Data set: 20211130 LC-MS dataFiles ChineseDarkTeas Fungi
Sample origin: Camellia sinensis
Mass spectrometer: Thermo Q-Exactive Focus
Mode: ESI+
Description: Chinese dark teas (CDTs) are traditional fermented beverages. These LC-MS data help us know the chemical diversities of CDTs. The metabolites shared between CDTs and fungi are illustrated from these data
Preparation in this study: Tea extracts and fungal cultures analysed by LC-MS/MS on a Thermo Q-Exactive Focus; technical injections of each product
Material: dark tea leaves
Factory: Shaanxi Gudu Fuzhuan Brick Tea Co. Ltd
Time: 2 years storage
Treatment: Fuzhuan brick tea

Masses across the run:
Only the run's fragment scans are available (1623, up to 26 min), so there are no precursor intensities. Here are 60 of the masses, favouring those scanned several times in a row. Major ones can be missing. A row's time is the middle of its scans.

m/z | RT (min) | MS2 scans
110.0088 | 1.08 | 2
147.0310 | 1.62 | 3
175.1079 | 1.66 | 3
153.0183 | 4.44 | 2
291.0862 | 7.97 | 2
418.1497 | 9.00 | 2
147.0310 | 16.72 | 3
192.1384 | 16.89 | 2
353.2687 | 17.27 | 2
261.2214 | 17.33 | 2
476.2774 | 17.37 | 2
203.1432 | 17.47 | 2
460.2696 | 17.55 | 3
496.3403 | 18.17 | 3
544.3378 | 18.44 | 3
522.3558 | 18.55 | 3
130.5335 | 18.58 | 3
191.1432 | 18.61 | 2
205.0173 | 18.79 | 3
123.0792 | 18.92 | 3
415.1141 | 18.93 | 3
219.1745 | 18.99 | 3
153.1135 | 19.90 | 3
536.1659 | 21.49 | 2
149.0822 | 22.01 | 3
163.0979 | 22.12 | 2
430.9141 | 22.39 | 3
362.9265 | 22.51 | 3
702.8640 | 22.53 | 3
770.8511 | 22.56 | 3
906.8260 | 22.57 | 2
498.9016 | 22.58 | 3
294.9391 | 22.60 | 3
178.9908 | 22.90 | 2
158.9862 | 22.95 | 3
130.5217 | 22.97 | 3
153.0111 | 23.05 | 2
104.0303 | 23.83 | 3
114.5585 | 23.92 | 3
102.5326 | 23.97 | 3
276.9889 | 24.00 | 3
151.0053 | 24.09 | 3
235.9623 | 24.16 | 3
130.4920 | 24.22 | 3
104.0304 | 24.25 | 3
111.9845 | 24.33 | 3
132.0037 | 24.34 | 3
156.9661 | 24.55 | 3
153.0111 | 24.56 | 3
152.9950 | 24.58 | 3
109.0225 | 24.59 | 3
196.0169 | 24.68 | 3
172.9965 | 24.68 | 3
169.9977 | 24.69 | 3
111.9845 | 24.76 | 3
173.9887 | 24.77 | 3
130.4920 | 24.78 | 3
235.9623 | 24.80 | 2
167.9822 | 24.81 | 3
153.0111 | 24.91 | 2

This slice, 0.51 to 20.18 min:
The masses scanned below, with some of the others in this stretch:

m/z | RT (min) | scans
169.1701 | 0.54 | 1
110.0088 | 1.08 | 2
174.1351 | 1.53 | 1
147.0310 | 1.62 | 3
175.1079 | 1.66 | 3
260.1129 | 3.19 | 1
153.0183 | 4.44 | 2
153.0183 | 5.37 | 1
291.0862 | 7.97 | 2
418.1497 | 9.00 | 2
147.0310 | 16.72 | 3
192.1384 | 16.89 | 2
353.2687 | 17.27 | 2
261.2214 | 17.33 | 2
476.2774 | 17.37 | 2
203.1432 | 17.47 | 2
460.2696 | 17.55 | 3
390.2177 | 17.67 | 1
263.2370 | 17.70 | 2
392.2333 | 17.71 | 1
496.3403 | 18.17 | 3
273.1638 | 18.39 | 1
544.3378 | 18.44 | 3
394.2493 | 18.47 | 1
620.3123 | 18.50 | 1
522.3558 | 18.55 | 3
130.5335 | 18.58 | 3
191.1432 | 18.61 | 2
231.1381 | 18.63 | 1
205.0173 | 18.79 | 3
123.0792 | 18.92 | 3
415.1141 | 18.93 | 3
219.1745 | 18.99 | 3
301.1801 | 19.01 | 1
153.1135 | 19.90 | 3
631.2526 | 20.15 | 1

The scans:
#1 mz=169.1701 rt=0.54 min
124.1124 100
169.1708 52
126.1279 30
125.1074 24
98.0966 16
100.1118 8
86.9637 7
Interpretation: Likely formula C10H20N2 ([M+H]+, ion C10H21N2+).
Fragment ions: m/z 98.0966 C6H12N+ (C4H9N lost); m/z 100.1118 C6H14N+ (C4H7N lost); m/z 124.1124 C8H14N+ (C2H7N lost); m/z 125.1074 C7H13N2+ (C3H8 lost); m/z 126.1279 C8H16N+ (C2H5N lost); m/z 169.1708 C10H21N2+ (precursor)

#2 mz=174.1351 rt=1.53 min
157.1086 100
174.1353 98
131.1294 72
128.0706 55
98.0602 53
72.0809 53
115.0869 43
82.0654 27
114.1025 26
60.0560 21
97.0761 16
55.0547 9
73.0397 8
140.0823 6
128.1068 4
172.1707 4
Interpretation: Likely formula C6H15N5O ([M+H]+, ion C6H16N5O+). Class: Carboxylic acids and derivatives.
Fragment ions: m/z 72.0809 C4H10N+; m/z 73.0397 C2H5N2O+; m/z 97.0761 C5H9N2+ (CH7N3O lost); m/z 114.1025 C5H12N3+ (CH4N2O lost); m/z 115.0869 C5H11N2O+ (CH5N3 lost); m/z 131.1294 C5H15N4+ (HNCO lost); m/z 157.1086 C6H13N4O+ (NH3 lost); m/z 174.1353 C6H16N5O+ (precursor)
Ranked candidates for C6H15N5O [M+H]+: 4-(diaminomethylideneamino)butylurea, N=C(N)NCCCCNC(N)=O (in silico) 0.20; something else 0.80

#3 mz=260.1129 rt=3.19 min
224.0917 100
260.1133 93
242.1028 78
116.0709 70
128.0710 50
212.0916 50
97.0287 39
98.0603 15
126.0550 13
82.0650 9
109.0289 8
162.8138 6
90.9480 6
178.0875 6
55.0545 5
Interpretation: Composition C11H18NO6+; not identified further.
Fragment ions: m/z 55.0545 C4H7+; m/z 82.0650 C5H8N+; m/z 97.0287 C5H5O2+; m/z 98.0603 C5H8NO+; m/z 109.0289 C6H5O2+; m/z 116.0709 C5H10NO2+; m/z 126.0550 C6H8NO2+; m/z 128.0710 C6H10NO2+; m/z 178.0875 C10H12NO2+; m/z 212.0916 C10H14NO4+ (CH4O2 lost); m/z 224.0917 C11H14NO4+ (2 H2O lost); m/z 242.1028 C11H16NO5+ (H2O lost); m/z 260.1133 C11H18NO6+ (precursor)

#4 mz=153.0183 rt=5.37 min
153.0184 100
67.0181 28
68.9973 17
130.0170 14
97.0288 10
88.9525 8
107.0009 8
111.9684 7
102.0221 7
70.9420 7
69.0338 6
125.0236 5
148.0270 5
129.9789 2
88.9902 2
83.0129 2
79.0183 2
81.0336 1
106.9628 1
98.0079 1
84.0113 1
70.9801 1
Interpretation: Composition C7H5O4+; not identified further.
Fragment ions: m/z 67.0181 C4H3O+ (C3H2O3 lost); m/z 68.9973 C3HO2+ (C4H4O2 lost); m/z 69.0338 C4H5O+ (C3O3 lost); m/z 79.0183 C5H3O+ (C2H2O3 lost); m/z 81.0336 C5H5O+ (C2O3 lost); m/z 83.0129 C4H3O2+ (C3H2O2 lost); m/z 97.0288 C5H5O2+ (C2O2 lost); m/z 125.0236 C6H5O3+ (CO lost); m/z 153.0184 C7H5O4+ (precursor)
Ranked candidates for C7H6O5 [M+H-H2O]+: Phloroglucinol carboxylic acid, O=C(O)c1c(O)cc(O)cc1O 0.48; 4-hydroxy-2-methyl-6-oxopyran-3-carboxylic acid, Cc1oc(=O)cc(O)c1C(=O)O 0.15; 3-hydroxy-6-methyl-4-oxopyran-2-carboxylic acid, Cc1cc(=O)c(O)c(C(=O)O)o1 0.04; something else 0.33

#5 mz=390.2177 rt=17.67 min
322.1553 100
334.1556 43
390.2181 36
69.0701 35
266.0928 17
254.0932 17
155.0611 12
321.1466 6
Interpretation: Likely formula C24H27N3O2 ([M+H]+, ion C24H28N3O2+).
Fragment ions: m/z 69.0701 C5H9+; m/z 155.0611 C10H7N2+; m/z 254.0932 C14H12N3O2+; m/z 266.0928 C15H12N3O2+; m/z 322.1553 C19H20N3O2+ (C5H8 lost); m/z 334.1556 C20H20N3O2+ (C4H8 lost); m/z 390.2181 C24H28N3O2+ (precursor)
Ranked candidates for C24H27N3O2 [M+H]+: C=CC(C)(C)c1[nH]c2c(CC=C(C)C)cccc2c1C=c1nc(O)c(=C)[nH]c1=O 0.11; C=CC(C)(C)c1[nH]c2ccc(CC=C(C)C)cc2c1C=c1nc(O)c(=C)[nH]c1=O 0.05; something else 0.84

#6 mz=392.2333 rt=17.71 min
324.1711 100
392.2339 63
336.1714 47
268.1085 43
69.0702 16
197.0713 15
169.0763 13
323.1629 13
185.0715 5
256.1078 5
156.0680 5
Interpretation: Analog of neoechinulin A (C=CC(C)(C)c1[nH]c2ccccc2c1C=C1NC(=O)C(C)NC1=O); mass difference +68.0626, +C5H8. 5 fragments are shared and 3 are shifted. So [M+H]+ of C24H29N3O2. The formula is firmer than the structure.
Fragment ions: m/z 69.0702 C5H9+; m/z 169.0763 C11H9N2+; m/z 185.0715 C11H9N2O+; m/z 197.0713 C12H9N2O+; m/z 256.1078 C14H14N3O2+; m/z 268.1085 C15H14N3O2+; m/z 323.1629 C19H21N3O2+•; m/z 324.1711 C19H22N3O2+ (C5H8 lost); m/z 336.1714 C20H22N3O2+ (C4H8 lost); m/z 392.2339 C24H30N3O2+ (precursor)

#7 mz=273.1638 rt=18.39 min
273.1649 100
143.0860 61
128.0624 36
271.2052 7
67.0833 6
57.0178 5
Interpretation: Best ion formula, uncertain: C21H21+.
Fragment ions: m/z 128.0624 C10H8+•; m/z 143.0860 C11H11+; m/z 273.1649 C21H21+ (precursor)

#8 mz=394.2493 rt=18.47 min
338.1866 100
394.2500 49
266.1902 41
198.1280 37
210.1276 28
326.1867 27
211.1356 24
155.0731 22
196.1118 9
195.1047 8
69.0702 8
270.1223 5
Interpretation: Composition C24H32N3O2+; not identified further.
Fragment ions: m/z 69.0702 C5H9+; m/z 155.0731 C11H9N+•; m/z 196.1118 C14H14N+; m/z 198.1280 C14H16N+; m/z 210.1276 C15H16N+; m/z 211.1356 C15H17N+•; m/z 266.1902 C19H24N+; m/z 326.1867 C19H24N3O2+ (C5H8 lost); m/z 338.1866 C20H24N3O2+ (C4H8 lost); m/z 394.2500 C24H32N3O2+ (precursor)

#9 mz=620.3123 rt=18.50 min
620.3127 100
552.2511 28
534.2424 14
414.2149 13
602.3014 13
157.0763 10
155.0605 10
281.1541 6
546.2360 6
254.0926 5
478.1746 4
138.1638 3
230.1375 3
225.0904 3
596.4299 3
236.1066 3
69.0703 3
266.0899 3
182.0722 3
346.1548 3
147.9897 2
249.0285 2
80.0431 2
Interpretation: Composition C38H42N3O5+; not identified further.
Fragment ions: m/z 69.0703 C5H9+; m/z 155.0605 C10H7N2+; m/z 157.0763 C10H9N2+; m/z 182.0722 C11H8N3+; m/z 225.0904 C13H11N3O+•; m/z 236.1066 C16H14NO+; m/z 254.0926 C14H12N3O2+; m/z 281.1541 C19H21O2+; m/z 346.1548 C21H20N3O2+; m/z 414.2149 C23H30N2O5+•; m/z 552.2511 C33H34N3O5+ (C5H8 lost); m/z 602.3014 C38H40N3O4+ (H2O lost); m/z 620.3127 C38H42N3O5+ (precursor)
Ranked candidates for C38H41N3O5 [M+H]+: C=CC(C)(C)c1[nH]c2ccccc2c1C=C1NC(=O)C2(CC(C)C=CC2C=Cc2c(O)cc(CC=C(C)C)c(O)c2C=O)NC1=O 0.19; C=CC(C)(C)c1[nH]c2ccccc2c1C=C1NC(=O)C2(CC(C=Cc3c(O)cc(CC=C(C)C)c(O)c3C=O)C=CC2C)NC1=O 0.05; something else 0.76

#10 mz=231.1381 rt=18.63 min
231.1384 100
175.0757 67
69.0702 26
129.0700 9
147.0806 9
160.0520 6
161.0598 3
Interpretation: Composition C15H19O2+; not identified further.
Fragment ions: m/z 69.0702 C5H9+; m/z 129.0700 C10H9+; m/z 147.0806 C10H11O+ (C5H8O lost); m/z 161.0598 C10H9O2+ (C5H10 lost); m/z 175.0757 C11H11O2+ (C4H8 lost); m/z 231.1384 C15H19O2+ (precursor)

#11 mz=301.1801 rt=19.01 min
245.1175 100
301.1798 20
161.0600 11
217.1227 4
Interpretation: [M+H]+ of C19H24O3; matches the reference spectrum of Oc1c(C=CC(C)C)cc(O)c(C=CC=CCCC)c1C=O. Isomers are not excluded.
Fragment ions: m/z 161.0600 C10H9O2+; m/z 217.1227 C14H17O2+ (C5H8O lost); m/z 245.1175 C15H17O3+ (C4H8 lost); m/z 301.1798 C19H25O3+ (precursor)

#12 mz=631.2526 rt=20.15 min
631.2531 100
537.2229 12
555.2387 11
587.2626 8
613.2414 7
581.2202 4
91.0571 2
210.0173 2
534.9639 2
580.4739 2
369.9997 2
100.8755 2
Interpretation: C29H36FN6O9+ fits the precursor's mass; [M+H]+ of C29H35FN6O9. Structure not assigned.
Fragment ions: m/z 587.2626 C28H36FN6O7+ (CO2 lost); m/z 613.2414 C29H34FN6O8+ (H2O lost); m/z 631.2531 C29H36FN6O9+ (precursor)

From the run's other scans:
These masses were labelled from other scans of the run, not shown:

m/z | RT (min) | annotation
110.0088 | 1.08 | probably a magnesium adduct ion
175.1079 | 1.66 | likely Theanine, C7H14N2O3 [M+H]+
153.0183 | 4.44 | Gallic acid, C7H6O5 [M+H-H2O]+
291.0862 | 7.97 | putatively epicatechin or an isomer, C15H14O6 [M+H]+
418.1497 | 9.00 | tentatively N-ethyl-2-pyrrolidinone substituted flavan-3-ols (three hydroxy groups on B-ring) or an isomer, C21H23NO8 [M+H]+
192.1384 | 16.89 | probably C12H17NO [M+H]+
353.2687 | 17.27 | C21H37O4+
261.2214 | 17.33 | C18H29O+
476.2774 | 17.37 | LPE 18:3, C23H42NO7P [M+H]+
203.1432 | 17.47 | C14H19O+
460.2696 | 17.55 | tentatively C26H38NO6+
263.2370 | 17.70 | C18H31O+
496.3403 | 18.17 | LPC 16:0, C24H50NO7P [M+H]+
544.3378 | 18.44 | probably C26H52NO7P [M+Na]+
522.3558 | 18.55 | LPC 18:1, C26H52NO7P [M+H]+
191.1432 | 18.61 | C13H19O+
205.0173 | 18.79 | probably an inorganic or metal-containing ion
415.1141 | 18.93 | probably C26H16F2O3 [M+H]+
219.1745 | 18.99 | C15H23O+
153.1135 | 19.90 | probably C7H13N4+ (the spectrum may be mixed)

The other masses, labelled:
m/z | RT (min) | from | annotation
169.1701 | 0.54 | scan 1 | probably C10H20N2 [M+H]+
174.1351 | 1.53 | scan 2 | probably C6H15N5O [M+H]+
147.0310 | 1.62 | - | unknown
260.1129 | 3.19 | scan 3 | C11H18NO6+
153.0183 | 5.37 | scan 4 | C7H5O4+
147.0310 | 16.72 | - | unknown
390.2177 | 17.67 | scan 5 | probably C24H27N3O2 [M+H]+
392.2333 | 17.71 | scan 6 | probably C24H29N3O2 [M+H]+
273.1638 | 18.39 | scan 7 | tentatively C21H21+
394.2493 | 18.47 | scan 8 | C24H32N3O2+
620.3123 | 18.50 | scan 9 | C38H42N3O5+
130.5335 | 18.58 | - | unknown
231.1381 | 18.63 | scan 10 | C15H19O2+
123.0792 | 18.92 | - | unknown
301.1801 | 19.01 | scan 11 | putatively CCCC=CC=Cc1c(O)cc(C=CC(C)C)c(O)c1C=O, C19H24O3 [M+H]+
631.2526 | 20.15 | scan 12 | probably C29H35FN6O9 [M+H]+